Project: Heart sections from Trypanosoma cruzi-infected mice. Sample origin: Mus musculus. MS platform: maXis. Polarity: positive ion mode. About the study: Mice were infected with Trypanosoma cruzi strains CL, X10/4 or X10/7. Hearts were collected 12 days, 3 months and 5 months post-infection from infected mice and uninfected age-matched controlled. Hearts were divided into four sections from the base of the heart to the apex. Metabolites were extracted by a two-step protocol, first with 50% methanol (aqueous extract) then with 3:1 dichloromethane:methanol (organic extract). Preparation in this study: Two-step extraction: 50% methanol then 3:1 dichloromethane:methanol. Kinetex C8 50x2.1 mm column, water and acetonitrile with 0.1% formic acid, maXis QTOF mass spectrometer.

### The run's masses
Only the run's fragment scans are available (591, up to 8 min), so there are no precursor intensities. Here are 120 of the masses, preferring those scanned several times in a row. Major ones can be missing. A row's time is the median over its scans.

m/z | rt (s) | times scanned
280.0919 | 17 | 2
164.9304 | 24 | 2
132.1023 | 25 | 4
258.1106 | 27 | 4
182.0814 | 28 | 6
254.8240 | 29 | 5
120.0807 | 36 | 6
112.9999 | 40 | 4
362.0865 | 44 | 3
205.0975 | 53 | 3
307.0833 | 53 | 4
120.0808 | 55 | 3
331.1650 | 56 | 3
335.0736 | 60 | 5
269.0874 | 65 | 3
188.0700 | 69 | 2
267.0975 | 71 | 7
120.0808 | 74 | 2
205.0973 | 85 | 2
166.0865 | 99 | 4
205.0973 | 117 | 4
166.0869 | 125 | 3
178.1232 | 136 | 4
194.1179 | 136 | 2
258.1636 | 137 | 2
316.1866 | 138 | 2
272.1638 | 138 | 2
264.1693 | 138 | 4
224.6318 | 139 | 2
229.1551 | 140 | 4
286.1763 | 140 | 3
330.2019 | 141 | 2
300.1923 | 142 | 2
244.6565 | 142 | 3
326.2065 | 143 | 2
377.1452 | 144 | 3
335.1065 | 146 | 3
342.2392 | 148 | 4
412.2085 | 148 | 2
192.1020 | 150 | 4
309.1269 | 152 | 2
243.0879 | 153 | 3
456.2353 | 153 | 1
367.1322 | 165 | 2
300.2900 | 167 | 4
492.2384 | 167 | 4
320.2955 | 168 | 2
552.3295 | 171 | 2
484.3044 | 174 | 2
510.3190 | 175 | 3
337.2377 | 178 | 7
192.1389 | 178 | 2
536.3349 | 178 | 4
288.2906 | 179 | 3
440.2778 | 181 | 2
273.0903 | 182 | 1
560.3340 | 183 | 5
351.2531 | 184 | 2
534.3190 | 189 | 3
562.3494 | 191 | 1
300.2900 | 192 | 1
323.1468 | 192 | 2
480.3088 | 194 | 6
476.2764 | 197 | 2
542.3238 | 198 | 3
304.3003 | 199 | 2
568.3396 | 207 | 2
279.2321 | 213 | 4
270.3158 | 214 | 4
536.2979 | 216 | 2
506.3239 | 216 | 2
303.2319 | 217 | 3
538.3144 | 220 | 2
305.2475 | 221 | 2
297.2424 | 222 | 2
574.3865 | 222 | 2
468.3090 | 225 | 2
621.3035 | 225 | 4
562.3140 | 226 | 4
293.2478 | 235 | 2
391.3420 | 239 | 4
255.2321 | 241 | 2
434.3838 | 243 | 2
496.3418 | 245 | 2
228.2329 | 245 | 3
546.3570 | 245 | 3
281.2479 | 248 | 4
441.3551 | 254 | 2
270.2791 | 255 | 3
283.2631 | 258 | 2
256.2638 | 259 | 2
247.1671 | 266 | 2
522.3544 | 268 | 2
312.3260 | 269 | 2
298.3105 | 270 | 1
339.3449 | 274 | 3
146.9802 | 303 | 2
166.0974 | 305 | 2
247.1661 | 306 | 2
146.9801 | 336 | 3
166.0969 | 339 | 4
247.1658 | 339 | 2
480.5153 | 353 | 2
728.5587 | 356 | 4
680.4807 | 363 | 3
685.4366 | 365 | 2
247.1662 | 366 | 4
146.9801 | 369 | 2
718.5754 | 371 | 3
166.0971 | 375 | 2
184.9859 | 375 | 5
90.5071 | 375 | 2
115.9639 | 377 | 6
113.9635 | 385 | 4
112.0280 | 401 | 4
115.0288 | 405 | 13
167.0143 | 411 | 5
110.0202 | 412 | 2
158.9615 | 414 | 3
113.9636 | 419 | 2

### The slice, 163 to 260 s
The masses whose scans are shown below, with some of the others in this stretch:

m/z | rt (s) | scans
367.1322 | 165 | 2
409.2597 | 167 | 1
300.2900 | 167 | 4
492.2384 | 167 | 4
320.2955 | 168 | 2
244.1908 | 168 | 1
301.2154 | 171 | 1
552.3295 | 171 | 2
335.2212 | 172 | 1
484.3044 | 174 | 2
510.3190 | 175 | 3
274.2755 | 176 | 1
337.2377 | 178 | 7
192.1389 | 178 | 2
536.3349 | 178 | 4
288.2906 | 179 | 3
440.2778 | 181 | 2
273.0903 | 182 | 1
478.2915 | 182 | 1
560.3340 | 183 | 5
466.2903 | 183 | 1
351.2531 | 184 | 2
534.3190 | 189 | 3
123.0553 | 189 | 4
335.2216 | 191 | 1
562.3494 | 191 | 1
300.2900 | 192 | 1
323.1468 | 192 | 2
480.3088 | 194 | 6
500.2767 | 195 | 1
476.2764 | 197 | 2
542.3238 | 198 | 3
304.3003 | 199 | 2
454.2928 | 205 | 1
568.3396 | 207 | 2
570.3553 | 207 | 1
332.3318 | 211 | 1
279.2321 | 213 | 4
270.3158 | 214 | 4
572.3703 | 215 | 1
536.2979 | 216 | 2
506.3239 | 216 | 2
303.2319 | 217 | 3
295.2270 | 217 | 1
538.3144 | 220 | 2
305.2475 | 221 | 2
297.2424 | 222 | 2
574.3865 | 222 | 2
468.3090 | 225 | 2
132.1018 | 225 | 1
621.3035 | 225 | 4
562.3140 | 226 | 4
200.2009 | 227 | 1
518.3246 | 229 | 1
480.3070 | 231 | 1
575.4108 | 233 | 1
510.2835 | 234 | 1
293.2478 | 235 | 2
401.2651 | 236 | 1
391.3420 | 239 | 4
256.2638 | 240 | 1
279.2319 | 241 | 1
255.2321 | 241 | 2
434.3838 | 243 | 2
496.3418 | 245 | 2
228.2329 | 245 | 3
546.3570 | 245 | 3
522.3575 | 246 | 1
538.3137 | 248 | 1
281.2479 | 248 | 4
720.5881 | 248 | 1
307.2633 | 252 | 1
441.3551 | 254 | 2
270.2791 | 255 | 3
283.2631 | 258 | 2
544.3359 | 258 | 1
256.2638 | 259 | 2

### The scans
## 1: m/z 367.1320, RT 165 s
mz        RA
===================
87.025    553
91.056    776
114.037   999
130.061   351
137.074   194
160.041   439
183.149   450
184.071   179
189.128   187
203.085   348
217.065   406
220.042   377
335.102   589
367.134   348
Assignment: No confident match or formula.

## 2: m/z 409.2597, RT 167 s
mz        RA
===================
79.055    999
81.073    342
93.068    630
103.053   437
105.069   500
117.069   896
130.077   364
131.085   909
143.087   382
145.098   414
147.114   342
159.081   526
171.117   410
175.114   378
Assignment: Ion formula probably C23H37O6+. Estimated probability 0.72.
Peak assignments: 79.055 C6H7+ | 93.068 C7H9+ | 103.053 C8H7+ | 105.069 C8H9+ | 117.069 C9H9+ | 131.085 C10H11+ | 143.087 C11H11+ | 159.081 C11H11O+ | 171.117 C13H15+

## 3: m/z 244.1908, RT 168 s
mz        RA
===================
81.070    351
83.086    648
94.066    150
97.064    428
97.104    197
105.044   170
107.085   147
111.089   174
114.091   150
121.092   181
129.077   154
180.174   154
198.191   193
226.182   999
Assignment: Likely formula C13H25NO3 ([M+H]+, ion C13H26NO3+).

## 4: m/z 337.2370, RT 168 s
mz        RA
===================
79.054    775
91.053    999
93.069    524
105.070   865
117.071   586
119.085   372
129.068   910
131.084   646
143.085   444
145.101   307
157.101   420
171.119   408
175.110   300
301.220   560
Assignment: [M+H-H2O]+ of C20H34O5; best candidate, uncertain: dinoprost, CCCCCC(O)C=CC1C(O)CC(O)C1CC=CCCCC(=O)O. Estimated probability 0.52.
Peak assignments: 79.054 C6H7+ | 91.053 C7H7+ | 93.069 C7H9+ | 105.070 C8H9+ | 117.071 C9H9+ | 119.085 C9H11+ | 143.085 C11H11+ | 145.101 C11H13+ | 157.101 C12H13+ | 175.110 C12H15O+
Candidates, with the chance of each: dinoprost, CCCCCC(O)C=CC1C(O)CC(O)C1CC=CCCCC(=O)O as [M+H-H2O]+: 0.52 | PGB1, CCCCCC(O)C=CC1=C(CCCCCCC(=O)O)C(=O)CC1 as [M+H]+: 0.11 | 5-F2c-IsoP, CCCCCC=CCC1C(O)CC(O)C1C=CC(O)CCCC(=O)O as [M+H-H2O]+: 0.05 | other: 0.32

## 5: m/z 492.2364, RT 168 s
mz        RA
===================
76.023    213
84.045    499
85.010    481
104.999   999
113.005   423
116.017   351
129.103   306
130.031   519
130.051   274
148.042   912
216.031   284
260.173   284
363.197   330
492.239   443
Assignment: Likely formula C21H37N3O8S ([M+H]+, ion C21H38N3O8S+). Estimated probability 0.89.
Peak assignments: 84.045 C4H6NO+ | 85.010 C4H5S+ | 113.005 C5H5OS+ | 116.017 C4H6NOS+ | 129.103 C6H13N2O+ | 130.031 C5H8NOS+ | 130.051 C5H8NO3+ | 148.042 C5H10NO2S+ | 216.031 C8H10NO4S+ | 363.197 C16H31N2O5S+ | 492.239 precursor
Candidates for C21H37N3O8S [M+H]+, with the chance of each: CCCCCCCCOC(=O)CCSCC(NC(=O)CCC(N)C(=O)O)C(=O)NCC(=O)O (in silico): 0.14 | CCCCC(CC)COC(=O)CCSCC(NC(=O)CCC(N)C(=O)O)C(=O)NCC(=O)O (in silico): 0.03 | other: 0.83

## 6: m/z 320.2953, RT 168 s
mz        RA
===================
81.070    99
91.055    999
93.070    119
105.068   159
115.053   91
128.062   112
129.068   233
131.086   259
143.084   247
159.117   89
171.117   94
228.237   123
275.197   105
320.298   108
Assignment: Ion formula C21H38NO+; adduct and structure open. This scan alone may not settle the call. Estimated probability 0.98.
Peak assignments: 81.070 C6H9+ | 91.055 C7H7+ | 93.070 C7H9+ | 115.053 C9H7+ | 129.068 C10H9+ | 131.086 C10H11+ | 143.084 C11H11+ | 159.117 C12H15+ | 171.117 C13H15+ | 320.298 precursor
Candidates for C21H38NO [M]+, with the chance of each: benzyl-(2-hydroxydodecyl)-dimethylazanium, CCCCCCCCCCC(O)C[N+](C)(C)Cc1ccccc1: 0.16 | benzyl-(12-hydroxydodecyl)-dimethylazanium, C[N+](C)(CCCCCCCCCCCCO)Cc1ccccc1: 0.10 | benzyl-(11-hydroxydodecyl)-dimethylazanium, CC(O)CCCCCCCCCC[N+](C)(C)Cc1ccccc1: 0.04 | other: 0.70

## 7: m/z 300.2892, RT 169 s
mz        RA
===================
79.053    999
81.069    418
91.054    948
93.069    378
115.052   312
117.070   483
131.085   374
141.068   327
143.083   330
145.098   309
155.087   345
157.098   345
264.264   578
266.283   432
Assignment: Ion formula probably C18H38NO2+. Some main peaks are unassigned, so the spectrum may be mixed.

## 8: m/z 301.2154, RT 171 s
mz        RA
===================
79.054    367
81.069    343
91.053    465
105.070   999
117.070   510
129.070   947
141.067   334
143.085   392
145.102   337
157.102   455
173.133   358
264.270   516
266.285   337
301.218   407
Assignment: By mass alone: 173.133 C13H17+, 157.102 C12H13+, 145.102 C11H13+, 129.070 C10H9+, 117.070 C9H9+, 105.070 C8H9+.

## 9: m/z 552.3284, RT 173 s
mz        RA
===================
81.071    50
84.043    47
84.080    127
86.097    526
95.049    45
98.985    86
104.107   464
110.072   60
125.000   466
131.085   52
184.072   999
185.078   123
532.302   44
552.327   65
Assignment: A weak lead: PC 18:1;O, C26H50NO9P, [M+H]+. Estimated probability 0.72.
Peak assignments: 81.071 C6H9+ | 84.043 C4H6NO+ | 84.080 C5H10N+ | 86.097 C5H12N+ | 95.049 C6H7O+ | 98.985 H4O4P+ | 104.107 C5H14NO+ | 125.000 C2H6O4P+ | 131.085 C10H11+ | 184.072 C5H15NO4P+ | 552.327 precursor

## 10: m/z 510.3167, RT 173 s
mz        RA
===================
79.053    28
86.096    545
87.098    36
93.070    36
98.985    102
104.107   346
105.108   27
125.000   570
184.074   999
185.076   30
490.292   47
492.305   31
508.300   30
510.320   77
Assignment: A weak lead: LPC 16:1;O, C24H48NO8P, [M+H]+. Estimated probability 0.93.
Peak assignments: 86.096 C5H12N+ | 98.985 H4O4P+ | 104.107 C5H14NO+ | 125.000 C2H6O4P+ | 184.074 C5H15NO4P+ | 510.320 precursor

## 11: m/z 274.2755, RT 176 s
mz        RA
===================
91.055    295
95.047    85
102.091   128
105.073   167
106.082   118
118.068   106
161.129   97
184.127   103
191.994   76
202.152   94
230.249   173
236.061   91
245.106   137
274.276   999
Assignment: Ion formula C16H36NO2+; adduct and structure open. This scan alone may not settle the call.

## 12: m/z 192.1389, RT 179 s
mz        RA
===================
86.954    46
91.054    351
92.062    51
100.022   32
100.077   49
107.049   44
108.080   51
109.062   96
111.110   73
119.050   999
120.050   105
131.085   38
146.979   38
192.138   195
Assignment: Ion formula C12H18NO+; adduct and structure open. Estimated probability 1.00.
Peak assignments: 91.054 C7H7+ | 100.077 C5H10NO+ | 107.049 C7H7O+ | 108.080 C7H10N+ | 119.050 C8H7O+ | 192.138 precursor

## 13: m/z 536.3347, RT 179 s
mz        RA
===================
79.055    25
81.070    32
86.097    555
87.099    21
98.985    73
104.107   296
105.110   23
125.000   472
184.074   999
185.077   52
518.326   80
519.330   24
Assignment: Likely formula C26H50NO8P ([M+H]+, ion C26H51NO8P+). Estimated probability 0.99. Class: Glycerophospholipids.
Peak assignments: 86.097 C5H12N+ | 98.985 H4O4P+ | 104.107 C5H14NO+ | 125.000 C2H6O4P+ | 184.074 C5H15NO4P+ | 518.326 C26H49NO7P+

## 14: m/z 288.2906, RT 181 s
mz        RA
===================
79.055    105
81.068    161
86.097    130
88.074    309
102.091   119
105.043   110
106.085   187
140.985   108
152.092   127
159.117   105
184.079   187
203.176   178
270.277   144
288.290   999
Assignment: Ion formula probably C17H38NO2+.

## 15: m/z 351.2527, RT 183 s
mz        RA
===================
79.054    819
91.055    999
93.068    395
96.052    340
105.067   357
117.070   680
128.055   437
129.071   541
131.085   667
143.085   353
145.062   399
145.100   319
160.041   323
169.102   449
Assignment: Ion formula C21H35O4+; adduct and structure open. Some main peaks are unassigned, so the spectrum may be mixed.

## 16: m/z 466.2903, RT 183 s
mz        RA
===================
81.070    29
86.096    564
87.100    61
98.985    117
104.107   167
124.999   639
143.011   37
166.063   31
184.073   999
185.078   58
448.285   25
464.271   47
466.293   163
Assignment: Likely formula C22H44NO7P ([M+H]+, ion C22H45NO7P+). Estimated probability 0.90. Class: Glycerophospholipids.
Peak assignments: 86.096 C5H12N+ | 98.985 H4O4P+ | 104.107 C5H14NO+ | 124.999 C2H6O4P+ | 184.073 C5H15NO4P+ | 466.293 precursor

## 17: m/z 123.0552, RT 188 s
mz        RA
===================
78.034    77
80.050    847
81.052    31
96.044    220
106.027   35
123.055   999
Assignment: Ion formula C6H7N2O+; adduct and structure open. Estimated probability 1.00.
Peak assignments: 78.034 C5H4N+ | 80.050 C5H6N+ | 96.044 C5H6NO+ | 106.027 C6H4NO+ | 123.055 precursor

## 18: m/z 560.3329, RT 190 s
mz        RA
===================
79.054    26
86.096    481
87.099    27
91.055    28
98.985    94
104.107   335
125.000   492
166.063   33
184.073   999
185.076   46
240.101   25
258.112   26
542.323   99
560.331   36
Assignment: Likely formula C28H50NO8P ([M+H]+, ion C28H51NO8P+). Estimated probability 0.97. Class: Glycerophospholipids.
Peak assignments: 86.096 C5H12N+ | 98.985 H4O4P+ | 104.107 C5H14NO+ | 125.000 C2H6O4P+ | 184.073 C5H15NO4P+ | 542.323 C28H49NO7P+ | 560.331 precursor

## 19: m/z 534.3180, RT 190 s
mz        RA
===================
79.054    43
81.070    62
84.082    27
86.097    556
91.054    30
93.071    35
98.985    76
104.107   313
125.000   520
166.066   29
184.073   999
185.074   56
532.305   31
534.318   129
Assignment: A weak lead: PC 18:2, C26H48NO8P, [M+H]+. Estimated probability 0.70.
Peak assignments: 79.054 C6H7+ | 81.070 C6H9+ | 86.097 C5H12N+ | 98.985 H4O4P+ | 104.107 C5H14NO+ | 125.000 C2H6O4P+ | 184.073 C5H15NO4P+ | 534.318 precursor

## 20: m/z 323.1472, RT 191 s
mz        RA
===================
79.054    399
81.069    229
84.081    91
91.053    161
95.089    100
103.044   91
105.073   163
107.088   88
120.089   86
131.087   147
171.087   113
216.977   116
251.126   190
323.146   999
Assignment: By mass alone: 171.087 C6H11N4O2+, 131.087 C10H11+, 84.081 C5H10N+, 79.054 C6H7+.

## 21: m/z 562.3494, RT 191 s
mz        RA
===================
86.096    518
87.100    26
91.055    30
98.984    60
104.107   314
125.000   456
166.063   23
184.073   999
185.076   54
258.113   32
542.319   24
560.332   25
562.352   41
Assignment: Likely the lipid PC 20:2 (C28H52NO8P, [M+H]+). Estimated probability 0.80.
Peak assignments: 86.096 C5H12N+ | 98.984 H4O4P+ | 104.107 C5H14NO+ | 125.000 C2H6O4P+ | 184.073 C5H15NO4P+ | 562.352 precursor

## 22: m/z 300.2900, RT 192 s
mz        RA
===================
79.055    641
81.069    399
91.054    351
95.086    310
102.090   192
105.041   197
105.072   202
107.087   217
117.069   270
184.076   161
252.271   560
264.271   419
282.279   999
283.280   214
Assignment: Ion formula C18H38NO2+; adduct and structure open. Estimated probability 0.99.
Peak assignments: 79.055 C6H7+ | 81.069 C6H9+ | 91.054 C7H7+ | 95.086 C7H11+ | 102.090 C5H12NO+ | 107.087 C8H11+ | 252.271 C17H34N+ | 282.279 C18H36NO+

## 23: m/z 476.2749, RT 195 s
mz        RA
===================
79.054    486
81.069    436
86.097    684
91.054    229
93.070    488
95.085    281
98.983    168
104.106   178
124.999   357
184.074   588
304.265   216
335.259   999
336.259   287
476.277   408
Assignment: Ion formula probably C23H43NO7P+. This scan alone may not settle the call. Estimated probability 0.75.
Peak assignments: 79.054 C6H7+ | 81.069 C6H9+ | 86.097 C5H12N+ | 91.054 C7H7+ | 93.070 C7H9+ | 95.085 C7H11+ | 98.983 H4O4P+ | 104.106 C5H14NO+ | 124.999 C2H6O4P+ | 184.074 C5H15NO4P+ | 304.265 C20H34NO+ | 335.259 C21H35O3+ | 476.277 precursor

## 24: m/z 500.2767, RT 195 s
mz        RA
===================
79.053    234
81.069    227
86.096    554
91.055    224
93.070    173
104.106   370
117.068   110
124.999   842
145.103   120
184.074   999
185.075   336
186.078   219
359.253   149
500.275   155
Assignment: Ion formula probably C23H44NNaO7P+. Another ion of the same compound would help confirm this. Estimated probability 0.73.
Peak assignments: 86.096 C5H12N+ | 91.055 C7H7+ | 93.070 C7H9+ | 104.106 C5H14NO+ | 359.253 C21H36NaO3+ | 500.275 precursor

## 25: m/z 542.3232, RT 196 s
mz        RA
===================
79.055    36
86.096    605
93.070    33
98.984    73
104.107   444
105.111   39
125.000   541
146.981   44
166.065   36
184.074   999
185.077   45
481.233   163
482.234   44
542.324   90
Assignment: Likely the lipid LPC 20:5 (C28H48NO7P, [M+H]+). Estimated probability 0.79.
Peak assignments: 86.096 C5H12N+ | 98.984 H4O4P+ | 104.107 C5H14NO+ | 125.000 C2H6O4P+ | 184.074 C5H15NO4P+ | 542.324 precursor

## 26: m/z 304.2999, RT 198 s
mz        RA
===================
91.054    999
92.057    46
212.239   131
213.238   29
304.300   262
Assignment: [M]+ of C21H38N: Benzododecinium, CCCCCCCCCCCC[N+](C)(C)Cc1ccccc1, or an isomer much like it. Estimated probability 0.96. Class: Benzene and substituted derivatives.
Peak assignments: 91.054 C7H7+ | 212.239 C14H30N+ | 304.300 precursor

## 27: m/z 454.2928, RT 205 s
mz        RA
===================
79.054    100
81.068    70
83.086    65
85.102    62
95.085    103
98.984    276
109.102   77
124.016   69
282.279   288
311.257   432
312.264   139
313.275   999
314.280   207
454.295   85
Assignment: Lipid: LPE 16:0 (C21H44NO7P, [M+H]+).
Peak assignments: 79.054 C6H7+ | 83.086 C6H11+ | 85.102 C6H13+ | 95.085 C7H11+ | 98.984 H4O4P+ | 109.102 C8H13+ | 124.016 C2H7NO3P+ | 282.279 C18H36NO+ | 311.257 C19H35O3+ | 313.275 C19H37O3+ | 454.295 precursor

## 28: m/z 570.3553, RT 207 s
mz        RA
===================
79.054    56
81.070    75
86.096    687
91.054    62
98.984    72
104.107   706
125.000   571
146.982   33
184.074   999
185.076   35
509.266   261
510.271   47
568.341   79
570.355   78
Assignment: Ion formula C30H53NO7P+; adduct and structure open. Estimated probability 1.00.
Peak assignments: 79.054 C6H7+ | 81.070 C6H9+ | 86.096 C5H12N+ | 91.054 C7H7+ | 98.984 H4O4P+ | 104.107 C5H14NO+ | 125.000 C2H6O4P+ | 570.355 precursor

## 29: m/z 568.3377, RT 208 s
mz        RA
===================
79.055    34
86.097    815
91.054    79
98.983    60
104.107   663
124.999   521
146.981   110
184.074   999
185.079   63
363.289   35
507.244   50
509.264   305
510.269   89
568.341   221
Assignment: Mass differences fit C3H9N to 509.264. By mass alone: 104.107 C5H14NO+, 91.054 C7H7+, 86.097 C5H12N+.

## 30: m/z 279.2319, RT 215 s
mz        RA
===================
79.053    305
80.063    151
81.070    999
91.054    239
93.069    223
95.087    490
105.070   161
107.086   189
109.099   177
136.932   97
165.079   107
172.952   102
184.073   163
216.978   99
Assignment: Ion formula C18H31O2+; adduct and structure open. Estimated probability 0.99.
Peak assignments: 79.053 C6H7+ | 81.070 C6H9+ | 91.054 C7H7+ | 93.069 C7H9+ | 95.087 C7H11+ | 105.070 C8H9+ | 107.086 C8H11+

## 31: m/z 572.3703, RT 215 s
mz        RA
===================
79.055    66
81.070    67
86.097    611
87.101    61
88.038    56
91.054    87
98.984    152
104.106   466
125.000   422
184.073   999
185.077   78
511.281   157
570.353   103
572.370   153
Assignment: Lipid LPC 22:4 (C30H54NO7P, [M+H]+); chains and positions are not fixed. Estimated probability 0.92.
Peak assignments: 79.055 C6H7+ | 81.070 C6H9+ | 86.097 C5H12N+ | 91.054 C7H7+ | 98.984 H4O4P+ | 104.106 C5H14NO+ | 125.000 C2H6O4P+ | 184.073 C5H15NO4P+ | 572.370 precursor

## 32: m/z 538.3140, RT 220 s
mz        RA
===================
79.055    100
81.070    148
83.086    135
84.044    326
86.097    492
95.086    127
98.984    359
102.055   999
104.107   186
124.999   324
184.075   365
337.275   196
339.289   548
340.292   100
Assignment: Likely formula C25H48NO9P ([M+H]+, ion C25H49NO9P+). Estimated probability 0.96.
Peak assignments: 79.055 C6H7+ | 81.070 C6H9+ | 83.086 C6H11+ | 84.044 C4H6NO+ | 86.097 C5H12N+ | 95.086 C7H11+ | 98.984 H4O4P+ | 102.055 C4H8NO2+ | 104.107 C5H14NO+ | 124.999 C2H6O4P+ | 184.075 C12H10NO+ | 337.275 C21H37O3+ | 339.289 C21H39O3+
Candidates for C25H48NO9P [M+H]+, with the chance of each: CCCCCCCCC=CCCCCCCCC(=O)OCC(O)COP(=O)(O)OC(C)C(N)C(=O)O: 0.26 | CCCCCCCCC=CCCCCCCCC(=O)OCC(O)COP(=O)(O)OCC(N)C(=O)OC: 0.05 | other: 0.69

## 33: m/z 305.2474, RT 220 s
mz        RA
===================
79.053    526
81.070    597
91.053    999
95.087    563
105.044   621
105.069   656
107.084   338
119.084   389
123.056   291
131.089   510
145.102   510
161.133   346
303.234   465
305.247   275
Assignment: Ion formula C20H33O2+; adduct and structure open. Estimated probability 1.00.
Peak assignments: 79.053 C6H7+ | 81.070 C6H9+ | 91.053 C7H7+ | 95.087 C7H11+ | 105.069 C8H9+ | 107.084 C8H11+ | 119.084 C9H11+ | 145.102 C11H13+ | 161.133 C12H17+ | 305.247 precursor

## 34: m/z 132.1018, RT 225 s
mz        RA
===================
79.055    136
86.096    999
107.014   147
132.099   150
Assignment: Likely formula C6H13NO2 ([M+H]+, ion C6H14NO2+). Estimated probability 0.94.
Peak assignments: 79.055 C6H7+ | 86.096 C5H12N+
Candidates for C6H13NO2 [M+H]+, with the chance of each: Isoleucine, CCC(C)C(N)C(=O)O: 0.27 | Leucine, CC(C)CC(N)C(=O)O: 0.05 | other: 0.68

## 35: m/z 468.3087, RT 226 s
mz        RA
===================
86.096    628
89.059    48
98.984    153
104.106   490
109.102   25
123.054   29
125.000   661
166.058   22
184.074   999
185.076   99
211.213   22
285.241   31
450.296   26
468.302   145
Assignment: lysophosphatidylcholine; LPC 14:0; C22H46NO7P; [M+H]+.
Peak assignments: 86.096 C5H12N+ | 89.059 C4H9O2+ | 98.984 H4O4P+ | 104.106 C5H14NO+ | 125.000 C2H6O4P+ | 184.074 C5H15NO4P+

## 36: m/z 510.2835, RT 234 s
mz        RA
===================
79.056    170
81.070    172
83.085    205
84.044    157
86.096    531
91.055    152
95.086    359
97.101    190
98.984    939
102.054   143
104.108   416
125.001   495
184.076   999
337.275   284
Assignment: Tentative formulas, best first: C23H45NO9P+ 0.25. By mass alone: 104.108 C5H14NO+, 102.054 C4H8NO2+, 97.101 C7H13+, 95.086 C7H11+, 91.055 C7H7+, 86.096 C5H12N+, 84.044 C4H6NO+, 83.085 C6H11+, 81.070 C6H9+.

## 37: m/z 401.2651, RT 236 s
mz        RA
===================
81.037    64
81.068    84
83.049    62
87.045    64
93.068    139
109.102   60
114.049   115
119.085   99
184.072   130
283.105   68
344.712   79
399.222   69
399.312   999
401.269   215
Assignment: Ion formula probably C23H38NaO4+. Another ion of the same compound would help confirm this. Some main peaks are unassigned, so the spectrum may be mixed.

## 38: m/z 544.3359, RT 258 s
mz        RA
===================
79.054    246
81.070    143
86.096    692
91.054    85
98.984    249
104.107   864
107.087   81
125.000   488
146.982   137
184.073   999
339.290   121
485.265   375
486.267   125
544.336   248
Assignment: Ion formula probably C26H52NNaO7P+. Estimated probability 0.81. Class: Glycerophospholipids.
Peak assignments: 79.054 C6H7+ | 81.070 C6H9+ | 86.096 C5H12N+ | 91.054 C7H7+ | 104.107 C5H14NO+ | 107.087 C8H11+ | 146.982 C2H5NaO4P+ | 339.290 C21H39O3+ | 485.265 C23H43NaO7P+ | 544.336 precursor

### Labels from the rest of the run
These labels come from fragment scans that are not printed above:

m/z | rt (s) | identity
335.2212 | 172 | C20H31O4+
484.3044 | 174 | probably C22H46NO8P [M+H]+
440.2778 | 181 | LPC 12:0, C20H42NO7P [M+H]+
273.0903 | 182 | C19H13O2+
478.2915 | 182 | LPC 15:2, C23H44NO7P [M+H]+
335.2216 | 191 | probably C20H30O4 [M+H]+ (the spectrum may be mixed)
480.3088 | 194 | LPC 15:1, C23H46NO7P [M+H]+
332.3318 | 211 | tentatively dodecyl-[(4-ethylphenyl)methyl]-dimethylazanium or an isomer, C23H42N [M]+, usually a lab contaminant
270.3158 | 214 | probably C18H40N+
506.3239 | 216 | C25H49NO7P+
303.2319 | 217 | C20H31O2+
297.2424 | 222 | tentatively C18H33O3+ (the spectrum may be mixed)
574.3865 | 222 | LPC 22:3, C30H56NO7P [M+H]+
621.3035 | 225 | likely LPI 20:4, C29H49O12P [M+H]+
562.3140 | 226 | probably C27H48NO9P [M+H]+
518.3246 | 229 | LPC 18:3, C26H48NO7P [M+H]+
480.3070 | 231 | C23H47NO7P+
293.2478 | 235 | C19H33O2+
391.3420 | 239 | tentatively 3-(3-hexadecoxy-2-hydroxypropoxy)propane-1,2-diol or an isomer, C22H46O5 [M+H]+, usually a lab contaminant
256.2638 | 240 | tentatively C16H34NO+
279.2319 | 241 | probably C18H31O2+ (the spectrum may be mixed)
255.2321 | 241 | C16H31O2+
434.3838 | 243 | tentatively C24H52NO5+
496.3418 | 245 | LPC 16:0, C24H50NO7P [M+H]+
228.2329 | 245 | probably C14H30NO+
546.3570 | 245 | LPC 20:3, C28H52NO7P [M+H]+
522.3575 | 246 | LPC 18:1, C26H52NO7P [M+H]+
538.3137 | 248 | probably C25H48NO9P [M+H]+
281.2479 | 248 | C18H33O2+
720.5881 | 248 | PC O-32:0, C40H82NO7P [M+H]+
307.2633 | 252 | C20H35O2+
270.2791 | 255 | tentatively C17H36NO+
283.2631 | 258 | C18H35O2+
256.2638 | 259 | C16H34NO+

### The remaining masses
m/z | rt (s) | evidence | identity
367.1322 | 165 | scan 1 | unassigned
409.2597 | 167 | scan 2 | tentatively C23H37O6+
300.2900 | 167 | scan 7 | tentatively C18H38NO2+ (the spectrum may be mixed)
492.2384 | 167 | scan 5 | probably C21H37N3O8S [M+H]+
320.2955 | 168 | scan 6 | probably C21H38NO+
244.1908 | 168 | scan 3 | probably C13H25NO3 [M+H]+
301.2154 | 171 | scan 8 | unassigned
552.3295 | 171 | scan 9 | tentatively PC 18:1;O, C26H50NO9P [M+H]+
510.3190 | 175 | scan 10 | tentatively LPC 16:1;O, C24H48NO8P [M+H]+
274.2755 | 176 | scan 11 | probably C16H36NO2+
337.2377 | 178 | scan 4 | tentatively dinoprost, C20H34O5 [M+H-H2O]+
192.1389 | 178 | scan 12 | C12H18NO+
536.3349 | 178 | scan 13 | probably C26H50NO8P [M+H]+
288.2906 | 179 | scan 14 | tentatively C17H38NO2+
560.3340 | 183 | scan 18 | probably C28H50NO8P [M+H]+
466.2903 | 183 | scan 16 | probably C22H44NO7P [M+H]+
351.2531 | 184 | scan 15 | probably C21H35O4+ (the spectrum may be mixed)
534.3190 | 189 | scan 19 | tentatively PC 18:2, C26H48NO8P [M+H]+
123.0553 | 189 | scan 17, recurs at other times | C6H7N2O+ (perhaps background, or a peak's tail)
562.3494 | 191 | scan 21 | likely PC 20:2, C28H52NO8P [M+H]+
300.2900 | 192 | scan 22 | C18H38NO2+
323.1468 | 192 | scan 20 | unassigned
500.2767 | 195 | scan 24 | tentatively C23H44NNaO7P+
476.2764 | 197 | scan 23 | tentatively C23H43NO7P+
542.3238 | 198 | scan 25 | likely LPC 20:5, C28H48NO7P [M+H]+
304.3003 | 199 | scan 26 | Benzododecinium or an isomer, C21H38N [M]+, usually a lab contaminant
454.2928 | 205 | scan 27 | LPE 16:0, C21H44NO7P [M+H]+
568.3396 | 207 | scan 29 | unassigned
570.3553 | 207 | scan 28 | C30H53NO7P+
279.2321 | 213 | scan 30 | C18H31O2+
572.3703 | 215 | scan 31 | LPC 22:4, C30H54NO7P [M+H]+
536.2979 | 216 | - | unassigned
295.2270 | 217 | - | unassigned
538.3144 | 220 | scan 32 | probably C25H48NO9P [M+H]+
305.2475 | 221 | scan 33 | C20H33O2+
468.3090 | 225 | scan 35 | LPC 14:0, C22H46NO7P [M+H]+
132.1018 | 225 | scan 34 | probably C6H13NO2 [M+H]+
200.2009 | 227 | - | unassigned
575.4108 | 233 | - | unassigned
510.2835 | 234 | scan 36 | unassigned
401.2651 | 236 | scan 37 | tentatively C23H38NaO4+ (the spectrum may be mixed)
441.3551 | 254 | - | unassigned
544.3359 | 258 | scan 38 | tentatively C26H52NNaO7P+